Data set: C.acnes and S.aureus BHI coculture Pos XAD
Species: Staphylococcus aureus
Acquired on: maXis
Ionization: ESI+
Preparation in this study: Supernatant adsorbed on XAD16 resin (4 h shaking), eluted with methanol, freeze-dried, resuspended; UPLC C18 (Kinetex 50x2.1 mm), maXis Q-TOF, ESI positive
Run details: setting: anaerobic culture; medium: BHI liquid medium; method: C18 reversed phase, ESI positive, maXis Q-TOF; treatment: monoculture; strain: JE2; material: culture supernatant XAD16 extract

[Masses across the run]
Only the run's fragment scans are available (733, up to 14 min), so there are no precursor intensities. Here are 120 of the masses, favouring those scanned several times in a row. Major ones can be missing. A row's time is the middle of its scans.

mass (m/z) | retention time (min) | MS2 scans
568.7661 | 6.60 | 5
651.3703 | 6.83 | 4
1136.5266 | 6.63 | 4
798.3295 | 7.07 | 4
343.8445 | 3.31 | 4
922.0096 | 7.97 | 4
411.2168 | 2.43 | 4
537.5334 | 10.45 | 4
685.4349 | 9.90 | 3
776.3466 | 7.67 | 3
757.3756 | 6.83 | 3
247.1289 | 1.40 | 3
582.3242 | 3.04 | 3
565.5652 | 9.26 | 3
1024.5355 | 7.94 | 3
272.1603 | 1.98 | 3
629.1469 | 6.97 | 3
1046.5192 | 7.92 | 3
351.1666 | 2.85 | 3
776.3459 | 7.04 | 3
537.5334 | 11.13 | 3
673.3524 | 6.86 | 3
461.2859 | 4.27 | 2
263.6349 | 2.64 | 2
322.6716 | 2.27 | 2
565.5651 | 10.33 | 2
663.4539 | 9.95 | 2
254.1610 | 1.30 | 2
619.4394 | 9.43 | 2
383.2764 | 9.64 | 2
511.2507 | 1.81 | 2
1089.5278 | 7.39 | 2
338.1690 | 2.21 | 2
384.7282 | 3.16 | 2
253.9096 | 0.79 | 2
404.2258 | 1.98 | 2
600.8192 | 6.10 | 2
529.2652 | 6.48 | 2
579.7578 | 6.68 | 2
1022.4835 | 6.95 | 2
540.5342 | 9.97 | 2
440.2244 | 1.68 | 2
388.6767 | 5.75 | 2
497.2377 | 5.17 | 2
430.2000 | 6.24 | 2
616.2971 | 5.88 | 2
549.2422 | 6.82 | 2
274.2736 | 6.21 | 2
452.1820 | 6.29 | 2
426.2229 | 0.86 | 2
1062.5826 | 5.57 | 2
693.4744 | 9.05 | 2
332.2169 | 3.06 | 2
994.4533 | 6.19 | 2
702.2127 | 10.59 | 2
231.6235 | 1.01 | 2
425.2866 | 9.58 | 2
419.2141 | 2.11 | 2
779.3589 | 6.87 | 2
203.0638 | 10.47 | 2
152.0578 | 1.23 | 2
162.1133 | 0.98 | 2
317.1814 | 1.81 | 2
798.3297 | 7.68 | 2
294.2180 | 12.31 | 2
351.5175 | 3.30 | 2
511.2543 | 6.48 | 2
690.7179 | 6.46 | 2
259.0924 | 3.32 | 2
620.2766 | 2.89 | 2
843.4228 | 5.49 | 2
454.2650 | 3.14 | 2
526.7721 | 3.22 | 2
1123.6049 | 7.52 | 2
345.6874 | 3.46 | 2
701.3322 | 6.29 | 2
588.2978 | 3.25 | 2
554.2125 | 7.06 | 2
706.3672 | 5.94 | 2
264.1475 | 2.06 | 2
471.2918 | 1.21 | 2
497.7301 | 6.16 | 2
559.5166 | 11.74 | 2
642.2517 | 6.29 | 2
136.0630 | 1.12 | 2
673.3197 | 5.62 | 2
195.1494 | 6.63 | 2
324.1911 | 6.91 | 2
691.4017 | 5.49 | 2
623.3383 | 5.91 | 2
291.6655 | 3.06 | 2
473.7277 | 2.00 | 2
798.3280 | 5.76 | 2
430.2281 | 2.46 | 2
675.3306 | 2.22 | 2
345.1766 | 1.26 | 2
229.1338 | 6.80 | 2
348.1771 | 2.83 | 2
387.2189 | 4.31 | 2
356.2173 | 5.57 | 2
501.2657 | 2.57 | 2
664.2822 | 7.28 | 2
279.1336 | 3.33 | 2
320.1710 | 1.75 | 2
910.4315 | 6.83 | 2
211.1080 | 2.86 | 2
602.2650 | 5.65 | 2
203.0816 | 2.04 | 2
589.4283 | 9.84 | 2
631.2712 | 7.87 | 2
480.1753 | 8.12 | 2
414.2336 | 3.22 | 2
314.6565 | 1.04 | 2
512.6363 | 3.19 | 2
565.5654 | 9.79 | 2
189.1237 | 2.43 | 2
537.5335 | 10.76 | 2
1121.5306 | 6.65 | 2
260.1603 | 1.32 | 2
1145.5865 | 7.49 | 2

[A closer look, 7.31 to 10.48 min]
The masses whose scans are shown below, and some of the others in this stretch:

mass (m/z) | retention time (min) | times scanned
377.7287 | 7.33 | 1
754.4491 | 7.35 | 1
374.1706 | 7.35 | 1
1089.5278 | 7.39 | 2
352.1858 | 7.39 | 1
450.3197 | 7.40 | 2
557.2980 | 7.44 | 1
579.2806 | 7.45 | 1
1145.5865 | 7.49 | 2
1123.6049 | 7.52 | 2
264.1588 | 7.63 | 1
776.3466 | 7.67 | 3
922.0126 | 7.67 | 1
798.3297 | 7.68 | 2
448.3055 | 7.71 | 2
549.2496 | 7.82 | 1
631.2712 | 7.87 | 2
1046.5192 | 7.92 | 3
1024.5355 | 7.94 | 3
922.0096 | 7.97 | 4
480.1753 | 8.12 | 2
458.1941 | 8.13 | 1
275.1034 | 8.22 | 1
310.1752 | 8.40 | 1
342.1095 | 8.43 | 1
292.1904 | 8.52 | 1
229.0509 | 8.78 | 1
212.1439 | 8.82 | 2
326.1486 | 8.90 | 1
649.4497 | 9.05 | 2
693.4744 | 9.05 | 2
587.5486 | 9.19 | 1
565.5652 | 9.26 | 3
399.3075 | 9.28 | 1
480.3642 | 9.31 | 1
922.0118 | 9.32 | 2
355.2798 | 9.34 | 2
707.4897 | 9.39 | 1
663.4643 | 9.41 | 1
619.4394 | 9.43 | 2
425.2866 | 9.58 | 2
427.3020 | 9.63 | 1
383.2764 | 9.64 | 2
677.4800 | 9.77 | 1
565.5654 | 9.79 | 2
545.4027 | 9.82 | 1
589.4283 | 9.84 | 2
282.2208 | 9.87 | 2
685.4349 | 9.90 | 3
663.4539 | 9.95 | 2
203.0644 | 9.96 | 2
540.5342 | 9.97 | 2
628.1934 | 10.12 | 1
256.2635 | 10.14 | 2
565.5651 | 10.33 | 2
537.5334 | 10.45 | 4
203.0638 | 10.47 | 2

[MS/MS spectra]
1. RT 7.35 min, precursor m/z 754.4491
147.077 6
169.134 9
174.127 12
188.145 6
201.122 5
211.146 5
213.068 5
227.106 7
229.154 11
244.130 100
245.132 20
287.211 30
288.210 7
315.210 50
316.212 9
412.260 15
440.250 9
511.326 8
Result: Low-mass fragments fit 174.127 C12H16N+, 169.134 C9H17N2O+.

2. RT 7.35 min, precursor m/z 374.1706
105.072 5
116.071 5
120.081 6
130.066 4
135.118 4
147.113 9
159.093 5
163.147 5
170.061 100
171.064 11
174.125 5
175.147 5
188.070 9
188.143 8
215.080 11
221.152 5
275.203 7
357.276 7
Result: Low-mass fragments fit 163.147 C12H19+, 120.081 C8H10N+.

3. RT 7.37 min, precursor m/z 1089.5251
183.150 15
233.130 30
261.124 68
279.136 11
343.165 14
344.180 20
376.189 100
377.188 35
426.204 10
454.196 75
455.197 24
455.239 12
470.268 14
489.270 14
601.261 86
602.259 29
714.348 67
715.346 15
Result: Unknown.

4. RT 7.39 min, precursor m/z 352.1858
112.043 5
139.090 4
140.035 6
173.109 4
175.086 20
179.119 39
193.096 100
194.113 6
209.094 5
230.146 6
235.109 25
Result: Tentative composition C17H26N3O5+. Confidence 0.79.
Peak assignments:
  m/z 235.109 C15H13N3+•
  m/z 194.113 C6H16N3O4+
  m/z 193.096 C10H13N2O2+
  m/z 175.086 C10H11N2O+

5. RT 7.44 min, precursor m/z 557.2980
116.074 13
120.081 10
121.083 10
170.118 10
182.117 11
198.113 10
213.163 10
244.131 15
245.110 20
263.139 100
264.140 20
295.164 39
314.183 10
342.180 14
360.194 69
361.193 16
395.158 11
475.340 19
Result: C29H41N4O7+; most likely C29H40N4O7 as [M+H]+. No structure assigned. A better scan would help confirm this. Confidence 0.85.
Peak assignments:
  m/z 395.158 C22H23N2O5+
  m/z 360.194 C24H26NO2+
  m/z 342.180 C19H24N3O3+
  m/z 295.164 C15H23N2O4+
  m/z 263.139 C14H19N2O3+
  m/z 245.110 C5H17N4O7+
  m/z 213.163 C16H21+
  m/z 182.117 C10H16NO2+
  m/z 170.118 C9H16NO2+

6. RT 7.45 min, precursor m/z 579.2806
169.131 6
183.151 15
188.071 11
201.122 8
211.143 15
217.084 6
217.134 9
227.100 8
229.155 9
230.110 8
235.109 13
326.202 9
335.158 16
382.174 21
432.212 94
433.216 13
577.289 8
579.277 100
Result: Appears at about the same time as scan 5, and the two masses fit one molecule, C29H40N4O7, as [M+H]+ there and [M+Na]+ here. That would make the ion C29H40N4NaO7+.
Peak assignments:
  m/z 579.277 C29H40N4NaO7+ (precursor)
  m/z 235.109 C15H16NaO+
  m/z 230.110 C7H17N3NaO4+
  m/z 227.100 C8H16N2NaO4+
  m/z 217.134 C13H17N2O+
  m/z 211.143 C11H19N2O2+
  m/z 201.122 C9H17N2O3+
  m/z 188.071 C11H10NO2+
  m/z 169.131 C7H18N2NaO+

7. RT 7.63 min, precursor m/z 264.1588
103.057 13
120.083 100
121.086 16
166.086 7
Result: Tentative composition C15H22NO3+. This spectrum alone may not be enough to confirm it. Much of the strong signal is not assigned to this ion.

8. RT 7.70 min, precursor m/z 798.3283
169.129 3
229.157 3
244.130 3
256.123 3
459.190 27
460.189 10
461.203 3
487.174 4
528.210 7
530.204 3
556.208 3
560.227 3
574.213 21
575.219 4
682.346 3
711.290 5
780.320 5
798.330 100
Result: C35H49N7NaO13+; most likely C35H49N7O13 as [M+Na]+. No structure assigned. This ion alone may not settle the call. Confidence 0.86.
Peak assignments:
  m/z 798.330 C35H49N7NaO13+ (precursor)
  m/z 711.290 C32H44N6NaO11+
  m/z 256.123 C6H18N5O6+

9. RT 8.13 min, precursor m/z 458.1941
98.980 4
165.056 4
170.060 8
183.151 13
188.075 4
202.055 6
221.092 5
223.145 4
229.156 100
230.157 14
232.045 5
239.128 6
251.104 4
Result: Tentative composition C20H32N3O7S+. Confidence 0.60.
Peak assignments:
  m/z 239.128 C13H19O4+
  m/z 232.045 C8H10NO7+
  m/z 229.156 C14H19N3+•
  m/z 221.092 C11H13N2O3+
  m/z 170.060 C11H8NO+

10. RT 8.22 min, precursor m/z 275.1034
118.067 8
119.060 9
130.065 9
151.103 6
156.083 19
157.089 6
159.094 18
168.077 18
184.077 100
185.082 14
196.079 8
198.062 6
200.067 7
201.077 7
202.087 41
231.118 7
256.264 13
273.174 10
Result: Tentative composition C14H15N2O4+. A better scan would help confirm this.

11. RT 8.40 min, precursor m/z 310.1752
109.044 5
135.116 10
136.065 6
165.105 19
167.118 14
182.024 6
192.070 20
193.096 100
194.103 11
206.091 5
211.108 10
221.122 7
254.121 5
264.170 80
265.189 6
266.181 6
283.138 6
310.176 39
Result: C15H24N3O4+; most likely C15H23N3O4 as [M+H]+. No structure assigned. Confidence 0.93. Likely class: Carboxylic acids and derivatives. A better scan would help confirm this.
Peak assignments:
  m/z 310.176 C15H24N3O4+ (precursor)
  m/z 264.170 C14H22N3O2+
  m/z 211.108 C10H15N2O3+
  m/z 206.091 C10H12N3O2+
  m/z 193.096 C10H13N2O2+
  m/z 167.118 C9H15N2O+
  m/z 135.116 C10H15+

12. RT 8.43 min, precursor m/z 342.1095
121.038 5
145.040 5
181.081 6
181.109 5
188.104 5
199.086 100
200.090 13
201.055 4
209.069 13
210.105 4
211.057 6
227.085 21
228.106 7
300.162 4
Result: C17H16N3O5+; most likely C17H15N3O5 as [M+H]+. No structure assigned. A better scan would help confirm this. Confidence 0.79.
Peak assignments:
  m/z 209.069 C13H9N2O+
  m/z 201.055 C12H9O3+
  m/z 199.086 C12H11N2O+
  m/z 145.040 C8H5N2O+
  m/z 121.038 C6H5N2O+
Ranked candidates for C17H15N3O5 [M+H]+:
  Cc1nc(C(=O)NC(CC(=O)O)C(=O)O)cc2c1[nH]c1ccccc12 (in silico), p=0.15
  something else, p=0.85

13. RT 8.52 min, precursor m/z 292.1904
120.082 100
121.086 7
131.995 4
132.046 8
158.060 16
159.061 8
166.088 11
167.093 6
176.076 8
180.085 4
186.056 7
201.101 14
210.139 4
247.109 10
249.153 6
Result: Composition C17H26NO3+; not identified further. A better scan would help confirm this.

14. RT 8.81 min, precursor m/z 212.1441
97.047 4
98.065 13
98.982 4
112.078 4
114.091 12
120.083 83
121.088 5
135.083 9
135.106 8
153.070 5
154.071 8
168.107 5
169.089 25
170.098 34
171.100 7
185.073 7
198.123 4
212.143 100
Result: Composition C15H18N+; not identified further. A better scan would help confirm this. Much of the strong signal is not assigned to this ion.

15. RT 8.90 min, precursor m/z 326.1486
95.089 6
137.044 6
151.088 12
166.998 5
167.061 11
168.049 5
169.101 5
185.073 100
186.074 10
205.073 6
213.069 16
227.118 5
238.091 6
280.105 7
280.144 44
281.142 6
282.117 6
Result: Composition C18H20N3O3+; not identified further. A better scan would help confirm this.

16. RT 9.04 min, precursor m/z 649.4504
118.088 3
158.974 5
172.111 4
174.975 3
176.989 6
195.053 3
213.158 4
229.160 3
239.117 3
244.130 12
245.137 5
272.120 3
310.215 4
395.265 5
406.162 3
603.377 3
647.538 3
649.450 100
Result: Tentative composition C32H66NaO11+. This ion alone may not settle the call.

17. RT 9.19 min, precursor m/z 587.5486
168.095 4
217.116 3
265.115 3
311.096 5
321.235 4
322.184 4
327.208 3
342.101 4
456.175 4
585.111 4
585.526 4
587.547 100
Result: Composition C36H72N2NaO2+; not identified further. This ion alone may not settle the call.

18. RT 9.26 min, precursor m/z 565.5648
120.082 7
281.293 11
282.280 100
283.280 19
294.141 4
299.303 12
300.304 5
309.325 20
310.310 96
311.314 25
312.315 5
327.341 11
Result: [M+H]+ of C36H72N2O2; probably N-[2-(hexadecanoylamino)ethyl]octadecanamide, CCCCCCCCCCCCCCCCCC(=O)NCCNC(=O)CCCCCCCCCCCCCCC or a near isomer. Confidence 0.73. Likely class: Fatty Acyls. A better scan would help confirm this.
Peak assignments:
  m/z 310.310 C20H40NO+
  m/z 309.325 C20H41N2+
  m/z 282.280 C18H36NO+
  m/z 281.293 C18H37N2+

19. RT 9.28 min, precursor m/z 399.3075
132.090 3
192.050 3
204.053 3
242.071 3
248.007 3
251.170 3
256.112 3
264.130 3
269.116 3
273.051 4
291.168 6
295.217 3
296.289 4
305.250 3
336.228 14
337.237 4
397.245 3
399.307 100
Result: Tentative composition C21H44NaO5+. This ion alone may not settle the call.

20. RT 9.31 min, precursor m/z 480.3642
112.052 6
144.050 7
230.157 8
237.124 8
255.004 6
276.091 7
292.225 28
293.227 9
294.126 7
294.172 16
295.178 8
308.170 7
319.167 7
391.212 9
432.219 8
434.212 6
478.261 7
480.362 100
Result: Composition C26H51NNaO5+; not identified further. This ion alone may not settle the call.

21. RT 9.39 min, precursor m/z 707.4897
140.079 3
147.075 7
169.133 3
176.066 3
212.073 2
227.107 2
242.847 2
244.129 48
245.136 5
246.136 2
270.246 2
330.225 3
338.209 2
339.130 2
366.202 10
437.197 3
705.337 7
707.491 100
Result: Tentative composition C35H72NaO12+. This ion alone may not settle the call. Confidence 0.73.
Peak assignments:
  m/z 707.491 C35H72NaO12+ (precursor)
  m/z 437.197 C17H34NaO11+
  m/z 227.107 C15H15O2+

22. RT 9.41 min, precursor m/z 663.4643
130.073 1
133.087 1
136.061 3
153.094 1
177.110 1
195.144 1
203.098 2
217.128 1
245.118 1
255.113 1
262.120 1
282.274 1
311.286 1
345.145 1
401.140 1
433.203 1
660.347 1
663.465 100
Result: Tentative composition C33H68NaO11+. This ion alone may not settle the call.

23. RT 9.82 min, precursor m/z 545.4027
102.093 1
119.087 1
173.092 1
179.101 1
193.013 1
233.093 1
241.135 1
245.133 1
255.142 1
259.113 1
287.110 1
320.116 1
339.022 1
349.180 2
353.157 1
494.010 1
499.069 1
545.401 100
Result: Tentative composition C28H58NaO8+. This ion alone may not settle the call.

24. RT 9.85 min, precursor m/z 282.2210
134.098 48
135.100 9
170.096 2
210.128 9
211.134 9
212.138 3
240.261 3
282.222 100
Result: Composition C20H28N+; not identified further. A better scan would help confirm this.

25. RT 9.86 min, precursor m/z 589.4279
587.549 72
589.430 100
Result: Tentative composition C30H62NaO9+. This ion alone may not settle the call.

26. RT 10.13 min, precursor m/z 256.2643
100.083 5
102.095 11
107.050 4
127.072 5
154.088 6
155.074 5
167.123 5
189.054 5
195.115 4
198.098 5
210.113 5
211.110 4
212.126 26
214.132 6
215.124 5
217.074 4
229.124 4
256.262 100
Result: Tentative composition C16H34NO+. A better scan would help confirm this.

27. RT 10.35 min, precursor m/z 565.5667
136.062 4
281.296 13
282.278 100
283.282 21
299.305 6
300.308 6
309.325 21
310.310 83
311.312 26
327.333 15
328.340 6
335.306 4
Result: [M+H]+ of C36H72N2O2; probably N-[2-(hexadecanoylamino)ethyl]octadecanamide, CCCCCCCCCCCCCCCCCC(=O)NCCNC(=O)CCCCCCCCCCCCCCC or a near isomer. Confidence 0.73. Likely class: Fatty Acyls. A better scan would help confirm this.
Peak assignments:
  m/z 310.310 C20H40NO+
  m/z 309.325 C20H41N2+
  m/z 299.305 C18H39N2O+
  m/z 282.278 C18H36NO+
  m/z 281.296 C18H37N2+

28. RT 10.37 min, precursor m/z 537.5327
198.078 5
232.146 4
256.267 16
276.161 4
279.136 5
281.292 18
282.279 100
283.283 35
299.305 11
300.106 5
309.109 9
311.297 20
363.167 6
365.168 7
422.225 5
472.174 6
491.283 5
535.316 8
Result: Tentative composition C34H69N2O2+. Confidence 0.63.
Peak assignments:
  m/z 299.305 C18H39N2O+
  m/z 282.279 C18H36NO+
Ranked candidates for C34H68N2O2 [M+H]+:
  N-[2-(hexadecanoylamino)ethyl]hexadecanamide, CCCCCCCCCCCCCCCC(=O)NCCNC(=O)CCCCCCCCCCCCCCC, p=0.29
  2-hexyl-N-[2-(2-hexyldecanoylamino)ethyl]decanamide, CCCCCCCCC(CCCCCC)C(=O)NCCNC(=O)C(CCCCCC)CCCCCCCC, p=0.03
  something else, p=0.68

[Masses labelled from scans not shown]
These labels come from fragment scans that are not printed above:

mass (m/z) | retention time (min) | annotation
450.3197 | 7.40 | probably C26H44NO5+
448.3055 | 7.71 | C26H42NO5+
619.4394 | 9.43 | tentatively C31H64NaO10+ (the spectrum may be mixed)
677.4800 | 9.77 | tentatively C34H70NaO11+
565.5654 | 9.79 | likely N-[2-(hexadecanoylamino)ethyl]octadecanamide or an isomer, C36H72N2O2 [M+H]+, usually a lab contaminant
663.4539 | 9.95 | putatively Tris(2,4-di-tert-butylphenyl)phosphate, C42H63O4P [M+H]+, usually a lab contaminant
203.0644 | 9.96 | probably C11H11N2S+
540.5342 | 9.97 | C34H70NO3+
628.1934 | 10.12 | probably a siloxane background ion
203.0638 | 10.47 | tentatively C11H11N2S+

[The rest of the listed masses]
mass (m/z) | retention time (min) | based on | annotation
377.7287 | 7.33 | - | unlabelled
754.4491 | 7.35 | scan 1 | unlabelled
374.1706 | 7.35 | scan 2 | unlabelled
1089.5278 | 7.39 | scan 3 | unlabelled
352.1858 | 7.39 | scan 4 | tentatively C17H26N3O5+
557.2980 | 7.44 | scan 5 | probably C29H40N4O7 [M+H]+
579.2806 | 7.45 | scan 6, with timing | probably [M+Na]+ of the molecule that gives 557.2980 (C29H40N4O7)
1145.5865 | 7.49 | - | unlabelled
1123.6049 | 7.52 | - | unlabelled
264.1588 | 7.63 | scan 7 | tentatively C15H22NO3+ (the spectrum may be mixed)
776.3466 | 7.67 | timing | probably [M+H]+ of the molecule that gives 798.3297 (C35H49N7O13)
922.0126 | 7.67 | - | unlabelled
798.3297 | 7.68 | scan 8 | probably C35H49N7O13 [M+Na]+
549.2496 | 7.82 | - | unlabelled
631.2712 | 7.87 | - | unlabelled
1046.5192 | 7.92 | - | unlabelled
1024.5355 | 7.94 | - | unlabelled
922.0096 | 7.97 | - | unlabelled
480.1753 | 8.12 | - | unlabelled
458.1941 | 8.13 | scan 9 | tentatively C20H32N3O7S+
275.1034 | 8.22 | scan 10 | tentatively C14H15N2O4+
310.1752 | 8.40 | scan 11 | probably C15H23N3O4 [M+H]+
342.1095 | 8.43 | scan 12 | probably C17H15N3O5 [M+H]+
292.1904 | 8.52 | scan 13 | probably C17H26NO3+
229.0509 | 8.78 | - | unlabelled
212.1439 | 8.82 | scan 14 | probably C15H18N+ (the spectrum may be mixed)
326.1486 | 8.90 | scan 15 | probably C18H20N3O3+
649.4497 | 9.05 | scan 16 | tentatively C32H66NaO11+
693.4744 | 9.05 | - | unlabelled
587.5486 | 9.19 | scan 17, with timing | probably [M+Na]+ of the molecule that gives 565.5652 (likely N-[2-(hexadecanoylamino)ethyl]octadecanamide or an isomer), usually a lab contaminant
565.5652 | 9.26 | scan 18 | likely N-[2-(hexadecanoylamino)ethyl]octadecanamide or an isomer, C36H72N2O2 [M+H]+, usually a lab contaminant
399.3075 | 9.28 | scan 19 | tentatively C21H44NaO5+
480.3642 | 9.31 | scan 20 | probably C26H51NNaO5+
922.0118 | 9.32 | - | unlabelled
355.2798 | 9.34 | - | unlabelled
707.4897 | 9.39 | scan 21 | tentatively C35H72NaO12+
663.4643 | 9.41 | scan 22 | tentatively C33H68NaO11+
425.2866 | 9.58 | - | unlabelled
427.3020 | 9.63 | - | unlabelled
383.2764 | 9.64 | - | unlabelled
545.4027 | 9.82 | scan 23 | tentatively C28H58NaO8+
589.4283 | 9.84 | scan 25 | tentatively C30H62NaO9+
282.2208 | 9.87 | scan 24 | probably C20H28N+
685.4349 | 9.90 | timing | probably [M+Na]+ of the molecule that gives 663.4539 (putatively Tris(2,4-di-tert-butylphenyl)phosphate), usually a lab contaminant
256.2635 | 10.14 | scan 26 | tentatively C16H34NO+
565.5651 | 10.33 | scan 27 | likely N-[2-(hexadecanoylamino)ethyl]octadecanamide or an isomer, C36H72N2O2 [M+H]+, usually a lab contaminant
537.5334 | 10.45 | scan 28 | tentatively C34H69N2O2+

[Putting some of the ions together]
- At 7.44 min, 2 masses probably come from one molecule, C29H40N4O7: 557.2980 [M+H]+ and 579.2806 [M+Na]+.
- At 7.68 min, 2 masses probably come from one molecule, C35H49N7O13: 798.3297 [M+Na]+ and 776.3466 [M+H]+.
- At 9.26 min, 2 masses probably come from one molecule, likely N-[2-(hexadecanoylamino)ethyl]octadecanamide or an isomer (C36H72N2O2), usually a lab contaminant: 565.5652 [M+H]+ and 587.5486 [M+Na]+.
- At 9.95 min, 2 masses probably come from one molecule, putatively Tris(2,4-di-tert-butylphenyl)phosphate (C42H63O4P), usually a lab contaminant: 663.4539 [M+H]+ and 685.4349 [M+Na]+.